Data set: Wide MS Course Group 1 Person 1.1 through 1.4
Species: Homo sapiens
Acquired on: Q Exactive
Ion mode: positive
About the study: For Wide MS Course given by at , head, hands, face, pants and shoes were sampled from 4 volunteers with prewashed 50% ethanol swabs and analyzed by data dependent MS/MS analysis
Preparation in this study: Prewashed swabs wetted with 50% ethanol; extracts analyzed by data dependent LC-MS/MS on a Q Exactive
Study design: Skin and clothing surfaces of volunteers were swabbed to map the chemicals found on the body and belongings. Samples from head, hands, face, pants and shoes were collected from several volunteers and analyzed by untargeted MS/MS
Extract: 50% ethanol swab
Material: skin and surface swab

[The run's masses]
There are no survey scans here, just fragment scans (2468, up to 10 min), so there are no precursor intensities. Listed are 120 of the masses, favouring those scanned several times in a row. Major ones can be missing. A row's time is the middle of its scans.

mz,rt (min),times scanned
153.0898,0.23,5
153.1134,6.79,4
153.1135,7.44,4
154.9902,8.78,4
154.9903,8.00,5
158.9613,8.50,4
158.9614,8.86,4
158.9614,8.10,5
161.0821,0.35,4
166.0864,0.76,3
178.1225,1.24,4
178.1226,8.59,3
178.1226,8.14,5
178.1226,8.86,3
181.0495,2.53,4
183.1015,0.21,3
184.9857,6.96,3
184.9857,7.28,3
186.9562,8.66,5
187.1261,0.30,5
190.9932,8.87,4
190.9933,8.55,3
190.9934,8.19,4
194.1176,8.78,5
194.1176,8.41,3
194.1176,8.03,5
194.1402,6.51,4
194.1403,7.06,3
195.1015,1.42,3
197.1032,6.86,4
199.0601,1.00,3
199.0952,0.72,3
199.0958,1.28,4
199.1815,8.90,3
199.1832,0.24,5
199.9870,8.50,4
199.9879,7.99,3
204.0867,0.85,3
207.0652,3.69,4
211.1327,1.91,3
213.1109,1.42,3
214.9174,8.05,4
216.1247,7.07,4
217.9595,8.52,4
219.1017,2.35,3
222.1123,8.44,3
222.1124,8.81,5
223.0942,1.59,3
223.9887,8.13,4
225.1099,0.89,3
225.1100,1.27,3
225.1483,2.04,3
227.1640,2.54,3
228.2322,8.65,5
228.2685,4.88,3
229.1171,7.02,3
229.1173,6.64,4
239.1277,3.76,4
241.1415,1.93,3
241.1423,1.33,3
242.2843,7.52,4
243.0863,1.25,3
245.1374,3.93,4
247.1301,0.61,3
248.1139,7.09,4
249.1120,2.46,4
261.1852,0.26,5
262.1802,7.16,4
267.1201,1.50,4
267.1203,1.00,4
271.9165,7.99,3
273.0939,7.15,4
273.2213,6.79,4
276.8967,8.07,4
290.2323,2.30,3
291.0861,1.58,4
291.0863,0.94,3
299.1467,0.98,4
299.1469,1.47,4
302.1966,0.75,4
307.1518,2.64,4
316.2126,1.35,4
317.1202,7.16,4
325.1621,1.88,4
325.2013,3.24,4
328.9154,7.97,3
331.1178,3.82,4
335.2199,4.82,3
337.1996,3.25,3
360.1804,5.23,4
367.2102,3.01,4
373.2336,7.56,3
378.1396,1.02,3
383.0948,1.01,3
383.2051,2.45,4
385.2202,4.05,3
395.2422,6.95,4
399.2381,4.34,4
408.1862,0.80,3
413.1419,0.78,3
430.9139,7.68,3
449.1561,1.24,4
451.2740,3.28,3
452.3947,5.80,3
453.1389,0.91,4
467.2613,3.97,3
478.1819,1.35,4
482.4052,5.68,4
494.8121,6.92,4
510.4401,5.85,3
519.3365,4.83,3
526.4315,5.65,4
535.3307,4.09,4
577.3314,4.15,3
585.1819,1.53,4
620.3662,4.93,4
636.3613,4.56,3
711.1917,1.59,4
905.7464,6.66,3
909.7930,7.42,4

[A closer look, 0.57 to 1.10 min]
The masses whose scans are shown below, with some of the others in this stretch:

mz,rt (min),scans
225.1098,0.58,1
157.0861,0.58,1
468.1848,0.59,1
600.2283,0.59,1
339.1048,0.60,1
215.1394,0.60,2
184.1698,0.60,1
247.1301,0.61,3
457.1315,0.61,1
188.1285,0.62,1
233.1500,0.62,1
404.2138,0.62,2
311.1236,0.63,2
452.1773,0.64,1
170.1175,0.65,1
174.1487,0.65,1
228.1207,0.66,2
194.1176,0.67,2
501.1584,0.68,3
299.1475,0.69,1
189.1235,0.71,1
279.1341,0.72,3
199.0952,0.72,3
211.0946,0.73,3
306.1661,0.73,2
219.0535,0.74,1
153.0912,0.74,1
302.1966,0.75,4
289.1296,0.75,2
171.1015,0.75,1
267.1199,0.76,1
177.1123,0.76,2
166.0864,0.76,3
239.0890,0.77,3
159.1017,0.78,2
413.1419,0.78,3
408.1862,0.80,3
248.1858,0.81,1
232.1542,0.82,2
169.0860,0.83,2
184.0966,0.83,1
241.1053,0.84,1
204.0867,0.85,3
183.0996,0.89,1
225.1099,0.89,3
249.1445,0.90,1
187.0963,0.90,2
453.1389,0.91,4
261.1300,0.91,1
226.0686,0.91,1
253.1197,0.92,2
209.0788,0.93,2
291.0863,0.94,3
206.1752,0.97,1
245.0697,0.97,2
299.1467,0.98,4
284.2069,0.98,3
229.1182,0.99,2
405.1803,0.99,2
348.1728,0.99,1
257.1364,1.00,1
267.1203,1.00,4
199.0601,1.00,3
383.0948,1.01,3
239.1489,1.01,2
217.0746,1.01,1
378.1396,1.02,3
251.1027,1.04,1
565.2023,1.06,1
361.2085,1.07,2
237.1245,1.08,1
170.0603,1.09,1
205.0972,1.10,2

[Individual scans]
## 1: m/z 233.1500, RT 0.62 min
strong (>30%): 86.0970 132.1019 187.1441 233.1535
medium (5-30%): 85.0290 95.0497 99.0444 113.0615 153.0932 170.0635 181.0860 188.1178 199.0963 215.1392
Candidate ion formulas, none certain: C10H21N2O4+ 0.85. The first would be C10H20N2O4 as [M+H]+. Under C10H21N2O4+: peaks explained: 215.1392 C10H19N2O3+, 187.1441 C9H19N2O2+, 132.1019 C6H14NO2+, 99.0444 C5H7O2+, 95.0497 C6H7O+, 86.0970 C5H12N+, 85.0290 C4H5O2+. Neutral losses: H2O to 215.1392, CH2O2 to 187.1441.

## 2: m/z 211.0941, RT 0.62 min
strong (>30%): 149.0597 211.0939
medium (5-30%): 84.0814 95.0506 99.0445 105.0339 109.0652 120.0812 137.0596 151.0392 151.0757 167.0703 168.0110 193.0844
Neutral losses: H2O to 193.0844. Fragments with one fitting formula: 120.0812 C8H10N+, 99.0445 C5H7O2+.

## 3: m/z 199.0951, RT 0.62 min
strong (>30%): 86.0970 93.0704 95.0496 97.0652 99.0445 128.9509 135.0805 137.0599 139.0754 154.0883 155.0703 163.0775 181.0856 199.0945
Neutral losses: H2O to 181.0856. Fragments with one fitting formula: 155.0703 C8H11O3+, 99.0445 C5H7O2+, 97.0652 C6H9O+, 95.0496 C6H7O+, 93.0704 C7H9+.

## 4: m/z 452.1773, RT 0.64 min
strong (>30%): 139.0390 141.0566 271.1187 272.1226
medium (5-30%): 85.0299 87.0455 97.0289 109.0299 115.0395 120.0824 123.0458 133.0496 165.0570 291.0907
Tentative composition C18H30NO12+. Estimated probability 0.87.
Annotated peaks: 271.1187 C13H19O6+ (loss of C5H11NO6); 165.0570 C12H7N+•; 139.0390 C7H7O3+; 133.0496 C5H9O4+; 115.0395 C5H7O3+; 97.0289 C5H5O2+

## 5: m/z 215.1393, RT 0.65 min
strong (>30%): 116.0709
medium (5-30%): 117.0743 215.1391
Tentative composition C10H19N2O3+. Estimated probability 0.65.
Annotated peaks: 215.1391 precursor; 116.0709 C5H10NO2+ (loss of C5H9NO)

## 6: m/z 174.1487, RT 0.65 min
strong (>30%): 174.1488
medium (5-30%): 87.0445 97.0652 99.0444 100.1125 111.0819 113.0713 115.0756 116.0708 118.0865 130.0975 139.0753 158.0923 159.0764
Ion C9H20NO2+, likely [M+H]+ of C9H19NO2; structure open.

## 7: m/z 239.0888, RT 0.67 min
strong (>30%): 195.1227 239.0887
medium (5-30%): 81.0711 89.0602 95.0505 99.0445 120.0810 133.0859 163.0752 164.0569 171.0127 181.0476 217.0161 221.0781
Neutral losses: H2O to 221.0781, C2H5NO2 to 164.0569. Fragments with one fitting formula: 133.0859 C6H13O3+, 120.0810 C8H10N+, 99.0445 C5H7O2+, 89.0602 C4H9O2+.

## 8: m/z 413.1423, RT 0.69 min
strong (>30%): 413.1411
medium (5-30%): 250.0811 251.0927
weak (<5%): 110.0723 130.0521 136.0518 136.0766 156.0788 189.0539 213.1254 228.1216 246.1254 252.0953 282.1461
Ion C17H26NaO10+, likely [M+Na]+ of C17H26O10; structure open. A better scan would help confirm this. Estimated probability 0.74.
Annotated peaks: 413.1411 precursor; 282.1461 C15H22O5+•; 251.0927 C13H15O5+; 250.0811 C11H15NaO5+•; 246.1254 C15H18O3+•; 213.1254 C13H18NaO+; 189.0539 C11H9O3+; 136.0518 C8H8O2+•

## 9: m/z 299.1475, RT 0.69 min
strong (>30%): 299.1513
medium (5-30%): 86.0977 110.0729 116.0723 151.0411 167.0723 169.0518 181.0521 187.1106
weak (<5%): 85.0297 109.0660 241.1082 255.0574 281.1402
Unassigned.

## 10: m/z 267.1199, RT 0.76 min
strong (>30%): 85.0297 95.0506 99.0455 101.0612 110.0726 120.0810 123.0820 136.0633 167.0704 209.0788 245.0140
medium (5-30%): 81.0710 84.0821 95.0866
Fragments with one fitting formula: 120.0810 C8H10N+.

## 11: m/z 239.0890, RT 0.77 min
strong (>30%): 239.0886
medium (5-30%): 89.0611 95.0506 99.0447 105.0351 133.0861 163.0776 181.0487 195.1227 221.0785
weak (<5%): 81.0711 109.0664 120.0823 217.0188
Neutral losses: H2O to 221.0785. Fragments with one fitting formula: 133.0861 C6H13O3+, 99.0447 C5H7O2+.

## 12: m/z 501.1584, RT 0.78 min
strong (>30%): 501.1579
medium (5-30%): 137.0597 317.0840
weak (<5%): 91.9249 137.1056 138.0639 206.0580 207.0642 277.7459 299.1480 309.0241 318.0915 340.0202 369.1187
Tentatively COc1cc(OC)c(OC2OC(COC3OCC(O)(CO)C3O)C(O)C(O)C2O)c(OC)c1 or a related isomer (C20H30O13, [M+Na]+). Estimated probability 0.50. Likely class: Organooxygen compounds.
Annotated peaks: 501.1579 precursor; 369.1187 C17H21O9+; 317.0840 C11H18NaO9+ (loss of C9H12O4); 206.0580 C11H10O4+•; 137.0597 C8H9O2+

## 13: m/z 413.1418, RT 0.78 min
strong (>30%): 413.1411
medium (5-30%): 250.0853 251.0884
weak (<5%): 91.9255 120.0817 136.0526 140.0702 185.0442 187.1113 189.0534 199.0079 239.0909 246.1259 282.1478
Tentatively COc1cc(CC(O)CO)cc(OC)c1OC1OC(CO)C(O)C(O)C1O or a related isomer (C17H26O10, [M+Na]+). Estimated probability 0.65.
Annotated peaks: 413.1411 precursor; 282.1478 C15H22O5+•; 251.0884 C11H16NaO5+ (loss of C6H10O5); 246.1259 C15H18O3+•; 239.0909 C12H15O5+ (loss of C5H11NaO5); 187.1113 C13H15O+; 185.0442 C8H9O5+

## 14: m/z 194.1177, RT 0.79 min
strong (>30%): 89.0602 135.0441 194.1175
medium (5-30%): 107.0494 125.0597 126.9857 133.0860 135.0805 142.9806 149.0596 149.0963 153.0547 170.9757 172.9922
Composition C11H16NO2+; not identified further.

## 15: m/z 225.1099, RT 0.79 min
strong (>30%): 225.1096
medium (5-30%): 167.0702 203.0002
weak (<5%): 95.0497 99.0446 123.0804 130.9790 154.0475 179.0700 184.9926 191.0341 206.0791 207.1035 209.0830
Fragments with one fitting formula: 99.0446 C5H7O2+.

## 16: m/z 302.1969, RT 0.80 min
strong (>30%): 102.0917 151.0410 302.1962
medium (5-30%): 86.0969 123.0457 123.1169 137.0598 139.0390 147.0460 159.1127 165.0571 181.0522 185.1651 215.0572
[M+H]+ of C15H27NO5; best candidate, uncertain: CC1(C)CC(OC(=O)CCC(=O)O)CC(C)(C)N1CCO. Estimated probability 0.69.
Chance of each structure for C15H27NO5 [M+H]+: CC1(C)CC(OC(=O)CCC(=O)O)CC(C)(C)N1CCO 69%; none of these 31%
Annotated peaks: 302.1962 precursor; 139.0390 C7H7O3+; 137.0598 C8H9O2+; 123.1169 C9H15+ (loss of C6H13NO5); 102.0917 C5H12NO+; 86.0969 C5H12N+

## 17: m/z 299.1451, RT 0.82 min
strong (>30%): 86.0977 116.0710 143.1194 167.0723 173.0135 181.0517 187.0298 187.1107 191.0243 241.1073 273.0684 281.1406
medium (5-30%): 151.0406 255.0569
Fragments with one fitting formula: 116.0710 C5H10NO2+.

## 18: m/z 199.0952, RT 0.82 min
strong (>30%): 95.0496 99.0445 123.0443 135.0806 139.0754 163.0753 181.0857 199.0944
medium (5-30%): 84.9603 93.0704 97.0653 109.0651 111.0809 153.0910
Neutral losses: H2O to 181.0857, 2 H2O to 163.0753, CH2O2 to 153.0910. Fragments with one fitting formula: 123.0443 C7H7O2+, 111.0809 C7H11O+, 109.0651 C7H9O+, 99.0445 C5H7O2+, 97.0653 C6H9O+, 95.0496 C6H7O+, 93.0704 C7H9+.

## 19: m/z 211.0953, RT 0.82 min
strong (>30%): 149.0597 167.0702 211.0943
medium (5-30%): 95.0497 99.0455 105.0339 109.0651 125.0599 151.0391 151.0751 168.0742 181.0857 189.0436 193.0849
Tentative composition C11H15O4+. A better scan would help confirm this. Estimated probability 0.63.
Annotated peaks: 211.0943 precursor; 181.0857 C10H13O3+ (loss of CH2O); 167.0702 C9H11O3+ (loss of C2H4O); 151.0751 C9H11O2+ (loss of C2H4O2); 151.0391 C8H7O3+ (loss of C3H8O); 149.0597 C9H9O2+ (loss of C2H6O2); 125.0599 C7H9O2+ (loss of C4H6O2); 109.0651 C7H9O+ (loss of C4H6O3); 105.0339 C7H5O+ (loss of C4H10O3); 95.0497 C6H7O+ (loss of C5H8O3)

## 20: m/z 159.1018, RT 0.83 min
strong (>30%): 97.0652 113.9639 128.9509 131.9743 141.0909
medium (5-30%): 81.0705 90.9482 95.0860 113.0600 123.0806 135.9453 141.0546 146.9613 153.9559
Ion C8H15O3+, likely [M+H]+ of C8H14O3; structure open. Some main peaks are unassigned, so the spectrum may be mixed.

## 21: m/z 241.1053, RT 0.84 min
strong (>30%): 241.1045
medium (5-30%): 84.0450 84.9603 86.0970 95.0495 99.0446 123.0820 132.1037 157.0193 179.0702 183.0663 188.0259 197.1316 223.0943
Neutral losses: H2O to 223.0943. Fragments with one fitting formula: 99.0446 C5H7O2+, 86.0970 C5H12N+, 84.0450 C4H6NO+.

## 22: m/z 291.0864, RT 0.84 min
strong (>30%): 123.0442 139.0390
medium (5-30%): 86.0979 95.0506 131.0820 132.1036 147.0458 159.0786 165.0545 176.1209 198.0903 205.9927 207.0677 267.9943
Fragments with one fitting formula: 139.0390 C7H7O3+, 123.0442 C7H7O2+.

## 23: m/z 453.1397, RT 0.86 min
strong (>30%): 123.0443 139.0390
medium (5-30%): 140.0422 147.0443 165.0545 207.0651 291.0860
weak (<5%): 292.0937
Tentatively Catechin 7-O-glucopyranoside, OCC1OC(Oc2cc(O)c3c(c2)OC(c2ccc(O)c(O)c2)C(O)C3)C(O)C(O)C1O or a related isomer (C21H24O11, [M+H]+). Estimated probability 0.50.
Annotated peaks: 291.0860 C15H15O6+ (loss of C6H10O5); 207.0651 C11H11O4+; 165.0545 C9H9O3+; 147.0443 C9H7O2+; 139.0390 C7H7O3+; 123.0443 C7H7O2+

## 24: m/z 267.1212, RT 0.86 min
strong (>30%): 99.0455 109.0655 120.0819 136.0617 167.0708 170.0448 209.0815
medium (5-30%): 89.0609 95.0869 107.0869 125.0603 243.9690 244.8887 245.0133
Fragments with one fitting formula: 125.0603 C7H9O2+, 109.0655 C7H9O+.

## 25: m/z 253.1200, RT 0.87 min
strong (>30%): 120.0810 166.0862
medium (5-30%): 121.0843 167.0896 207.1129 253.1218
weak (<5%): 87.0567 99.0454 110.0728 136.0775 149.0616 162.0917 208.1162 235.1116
Ion C12H17N2O4+, likely [M+H]+ of C12H16N2O4; structure open. Estimated probability 0.74.
Annotated peaks: 207.1129 C11H15N2O2+ (loss of CH2O2); 166.0862 C9H12NO2+ (loss of C3H5NO2); 162.0917 C10H12NO+ (loss of C2H5NO3); 120.0810 C8H10N+ (loss of C4H7NO4)

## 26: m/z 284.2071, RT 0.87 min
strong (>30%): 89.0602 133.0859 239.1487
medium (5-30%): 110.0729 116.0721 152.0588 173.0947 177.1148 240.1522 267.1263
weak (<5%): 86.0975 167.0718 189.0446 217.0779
[M+NH4]+ of C12H26O6; best candidate, uncertain: 3,6,9,12,15-Pentaoxaheptadecan-1-ol, CCOCCOCCOCCOCCOCCO. Estimated probability 0.50. Likely class: Organooxygen compounds. A better scan would help confirm this.
Chance of each structure for C12H26O6 [M+NH4]+: 3,6,9,12,15-Pentaoxaheptadecan-1-ol, CCOCCOCCOCCOCCOCCO 50%; none of these 50%
Annotated peaks: 239.1487 C10H23O6+ (loss of C2H7N); 133.0859 C6H13O3+; 89.0602 C4H9O2+

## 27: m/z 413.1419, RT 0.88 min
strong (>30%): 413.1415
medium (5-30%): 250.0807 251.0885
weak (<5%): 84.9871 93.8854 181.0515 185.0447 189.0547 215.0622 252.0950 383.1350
Tentatively COc1cc(CC(O)CO)cc(OC)c1OC1OC(CO)C(O)C(O)C1O or a related isomer (C17H26O10, [M+Na]+). Estimated probability 0.60.
Annotated peaks: 413.1415 precursor; 251.0885 C11H16NaO5+ (loss of C6H10O5); 250.0807 C11H15NaO5+•; 189.0547 C11H9O3+; 185.0447 C8H9O5+

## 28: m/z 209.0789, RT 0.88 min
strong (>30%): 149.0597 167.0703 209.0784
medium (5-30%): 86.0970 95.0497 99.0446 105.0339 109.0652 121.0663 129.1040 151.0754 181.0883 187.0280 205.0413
Fragments with one fitting formula: 109.0652 C7H9O+, 99.0446 C5H7O2+, 95.0497 C6H7O+.

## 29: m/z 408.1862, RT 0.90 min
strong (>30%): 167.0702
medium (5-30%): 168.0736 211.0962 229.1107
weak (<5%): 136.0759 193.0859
Elutes with scan 13, and the two masses fit one molecule, C17H26O10, as [M+Na]+ there and [M+NH4]+ here. Tentatively COc1cc(CC(O)CO)cc(OC)c1OC1OC(CO)C(O)C(O)C1O or a related isomer (C17H26O10, [M+NH4]+). Estimated probability 0.53.
Annotated peaks: 229.1107 C14H15NO2+•; 211.0962 C11H15O4+ (loss of C6H15NO6); 193.0859 C11H13O3+; 167.0702 C9H11O3+

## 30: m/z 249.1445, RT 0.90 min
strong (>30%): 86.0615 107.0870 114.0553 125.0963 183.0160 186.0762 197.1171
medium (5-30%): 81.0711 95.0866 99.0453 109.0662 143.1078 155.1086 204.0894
Fragments with one fitting formula: 114.0553 C5H8NO2+.

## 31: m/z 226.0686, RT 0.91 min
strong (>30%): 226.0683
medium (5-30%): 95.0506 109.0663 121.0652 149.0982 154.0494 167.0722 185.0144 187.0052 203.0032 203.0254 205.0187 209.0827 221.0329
Composition C8H13NNaO5+; not identified further. Another ion of the same compound would help confirm this.

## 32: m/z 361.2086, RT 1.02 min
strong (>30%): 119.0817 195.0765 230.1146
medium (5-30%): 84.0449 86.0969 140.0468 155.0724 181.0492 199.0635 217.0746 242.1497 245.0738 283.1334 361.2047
Ion C15H29N4O6+, likely [M+H]+ of C15H28N4O6; structure open. A better scan would help confirm this. Estimated probability 0.90.
Annotated peaks: 361.2047 precursor; 242.1497 C11H20N3O3+ (loss of C4H9NO3); 199.0635 C12H9NO2+•; 195.0765 C9H11N2O3+; 181.0492 C9H9O4+; 155.0724 C11H9N+•; 140.0468 C7H8O3+•; 119.0817 C4H11N2O2+; 86.0969 C5H12N+; 84.0449 C4H6NO+

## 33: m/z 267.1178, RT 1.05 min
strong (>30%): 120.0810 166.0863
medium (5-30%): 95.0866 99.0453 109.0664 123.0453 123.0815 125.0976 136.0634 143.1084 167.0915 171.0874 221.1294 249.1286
Fragments with one fitting formula: 171.0874 C6H11N4O2+, 120.0810 C8H10N+.

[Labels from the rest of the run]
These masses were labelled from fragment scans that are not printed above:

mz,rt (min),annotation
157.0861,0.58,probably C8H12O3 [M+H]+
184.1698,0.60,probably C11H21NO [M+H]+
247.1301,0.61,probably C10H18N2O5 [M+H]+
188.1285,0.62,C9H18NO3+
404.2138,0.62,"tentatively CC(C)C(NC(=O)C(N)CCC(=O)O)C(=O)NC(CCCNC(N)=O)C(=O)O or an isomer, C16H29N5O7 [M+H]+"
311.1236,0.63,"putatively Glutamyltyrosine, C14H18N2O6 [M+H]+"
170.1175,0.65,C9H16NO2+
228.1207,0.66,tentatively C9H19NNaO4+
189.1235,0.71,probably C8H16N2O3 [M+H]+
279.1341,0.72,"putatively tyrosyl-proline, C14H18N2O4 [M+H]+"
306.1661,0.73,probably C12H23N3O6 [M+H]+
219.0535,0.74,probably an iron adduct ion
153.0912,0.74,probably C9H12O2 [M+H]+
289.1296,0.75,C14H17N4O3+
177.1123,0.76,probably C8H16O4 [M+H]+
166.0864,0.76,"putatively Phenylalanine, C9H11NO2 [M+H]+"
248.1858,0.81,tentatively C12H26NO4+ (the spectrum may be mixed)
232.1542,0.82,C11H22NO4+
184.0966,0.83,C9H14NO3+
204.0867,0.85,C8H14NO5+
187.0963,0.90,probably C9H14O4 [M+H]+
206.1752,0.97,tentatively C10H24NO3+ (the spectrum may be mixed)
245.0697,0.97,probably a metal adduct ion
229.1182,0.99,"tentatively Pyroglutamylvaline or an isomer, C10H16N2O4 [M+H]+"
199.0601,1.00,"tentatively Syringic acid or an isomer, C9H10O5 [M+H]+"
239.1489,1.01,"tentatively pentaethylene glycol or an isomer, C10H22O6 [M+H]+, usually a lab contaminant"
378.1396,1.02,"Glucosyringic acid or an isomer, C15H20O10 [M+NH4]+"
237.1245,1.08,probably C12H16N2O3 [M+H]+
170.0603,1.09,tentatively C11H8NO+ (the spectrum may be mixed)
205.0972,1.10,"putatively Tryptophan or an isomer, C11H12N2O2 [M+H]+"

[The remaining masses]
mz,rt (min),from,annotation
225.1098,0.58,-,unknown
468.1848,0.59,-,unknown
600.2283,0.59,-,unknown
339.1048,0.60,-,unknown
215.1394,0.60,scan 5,tentatively C10H19N2O3+
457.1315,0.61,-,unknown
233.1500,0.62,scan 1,unknown
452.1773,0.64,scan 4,tentatively C18H30NO12+
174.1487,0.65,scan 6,probably C9H19NO2 [M+H]+
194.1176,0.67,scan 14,probably C11H16NO2+
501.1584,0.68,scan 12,"tentatively COc1cc(OC)c(OC2OC(COC3OCC(O)(CO)C3O)C(O)C(O)C2O)c(OC)c1 or an isomer, C20H30O13 [M+Na]+"
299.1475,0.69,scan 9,unknown
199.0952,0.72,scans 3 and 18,unknown
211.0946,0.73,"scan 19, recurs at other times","tentatively C11H15O4+ (perhaps background, or a peak's tail)"
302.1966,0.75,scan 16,"tentatively CC1(C)CC(OC(=O)CCC(=O)O)CC(C)(C)N1CCO, C15H27NO5 [M+H]+, usually a lab contaminant"
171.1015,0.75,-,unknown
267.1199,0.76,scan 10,unknown
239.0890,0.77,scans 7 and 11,unknown
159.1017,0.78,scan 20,probably C8H14O3 [M+H]+ (the spectrum may be mixed)
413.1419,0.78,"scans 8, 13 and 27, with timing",probably [M+Na]+ of the molecule that gives 408.1862 (tentatively COc1cc(CC(O)CO)cc(OC)c1OC1OC(CO)C(O)C(O)C1O or an isomer)
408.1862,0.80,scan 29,"tentatively COc1cc(CC(O)CO)cc(OC)c1OC1OC(CO)C(O)C(O)C1O or an isomer, C17H26O10 [M+NH4]+"
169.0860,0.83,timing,probably [M+H-H2O]+ of the molecule that gives 187.0963 (C9H14O4)
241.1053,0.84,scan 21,unknown
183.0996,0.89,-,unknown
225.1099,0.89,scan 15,unknown
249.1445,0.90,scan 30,unknown
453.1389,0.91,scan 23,"tentatively Catechin 7-O-glucopyranoside or an isomer, C21H24O11 [M+H]+"
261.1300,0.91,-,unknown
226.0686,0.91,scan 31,probably C8H13NNaO5+
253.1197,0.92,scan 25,probably C12H16N2O4 [M+H]+
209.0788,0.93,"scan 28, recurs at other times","unknown (perhaps background, or a peak's tail)"
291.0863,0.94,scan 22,unknown
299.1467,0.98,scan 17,unknown
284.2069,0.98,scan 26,"tentatively 3,6,9,12,15-Pentaoxaheptadecan-1-ol, C12H26O6 [M+NH4]+, usually a lab contaminant"
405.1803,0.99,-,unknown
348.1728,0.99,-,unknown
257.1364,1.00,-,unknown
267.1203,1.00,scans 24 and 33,unknown
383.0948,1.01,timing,probably [M+Na]+ of the molecule that gives 378.1396 (Glucosyringic acid or an isomer)
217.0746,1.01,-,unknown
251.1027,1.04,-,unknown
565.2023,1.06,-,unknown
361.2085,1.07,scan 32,probably C15H28N4O6 [M+H]+

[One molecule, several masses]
- At 0.80 min, 2 masses probably come from one molecule, tentatively COc1cc(CC(O)CO)cc(OC)c1OC1OC(CO)C(O)C(O)C1O or an isomer (C17H26O10): 408.1862 [M+NH4]+ and 413.1419 [M+Na]+.
- At 0.90 min, 2 masses probably come from one molecule, C9H14O4: 187.0963 [M+H]+ and 169.0860 [M+H-H2O]+.
- At 1.02 min, 2 masses probably come from one molecule, Glucosyringic acid or an isomer (C15H20O10): 378.1396 [M+NH4]+ and 383.0948 [M+Na]+.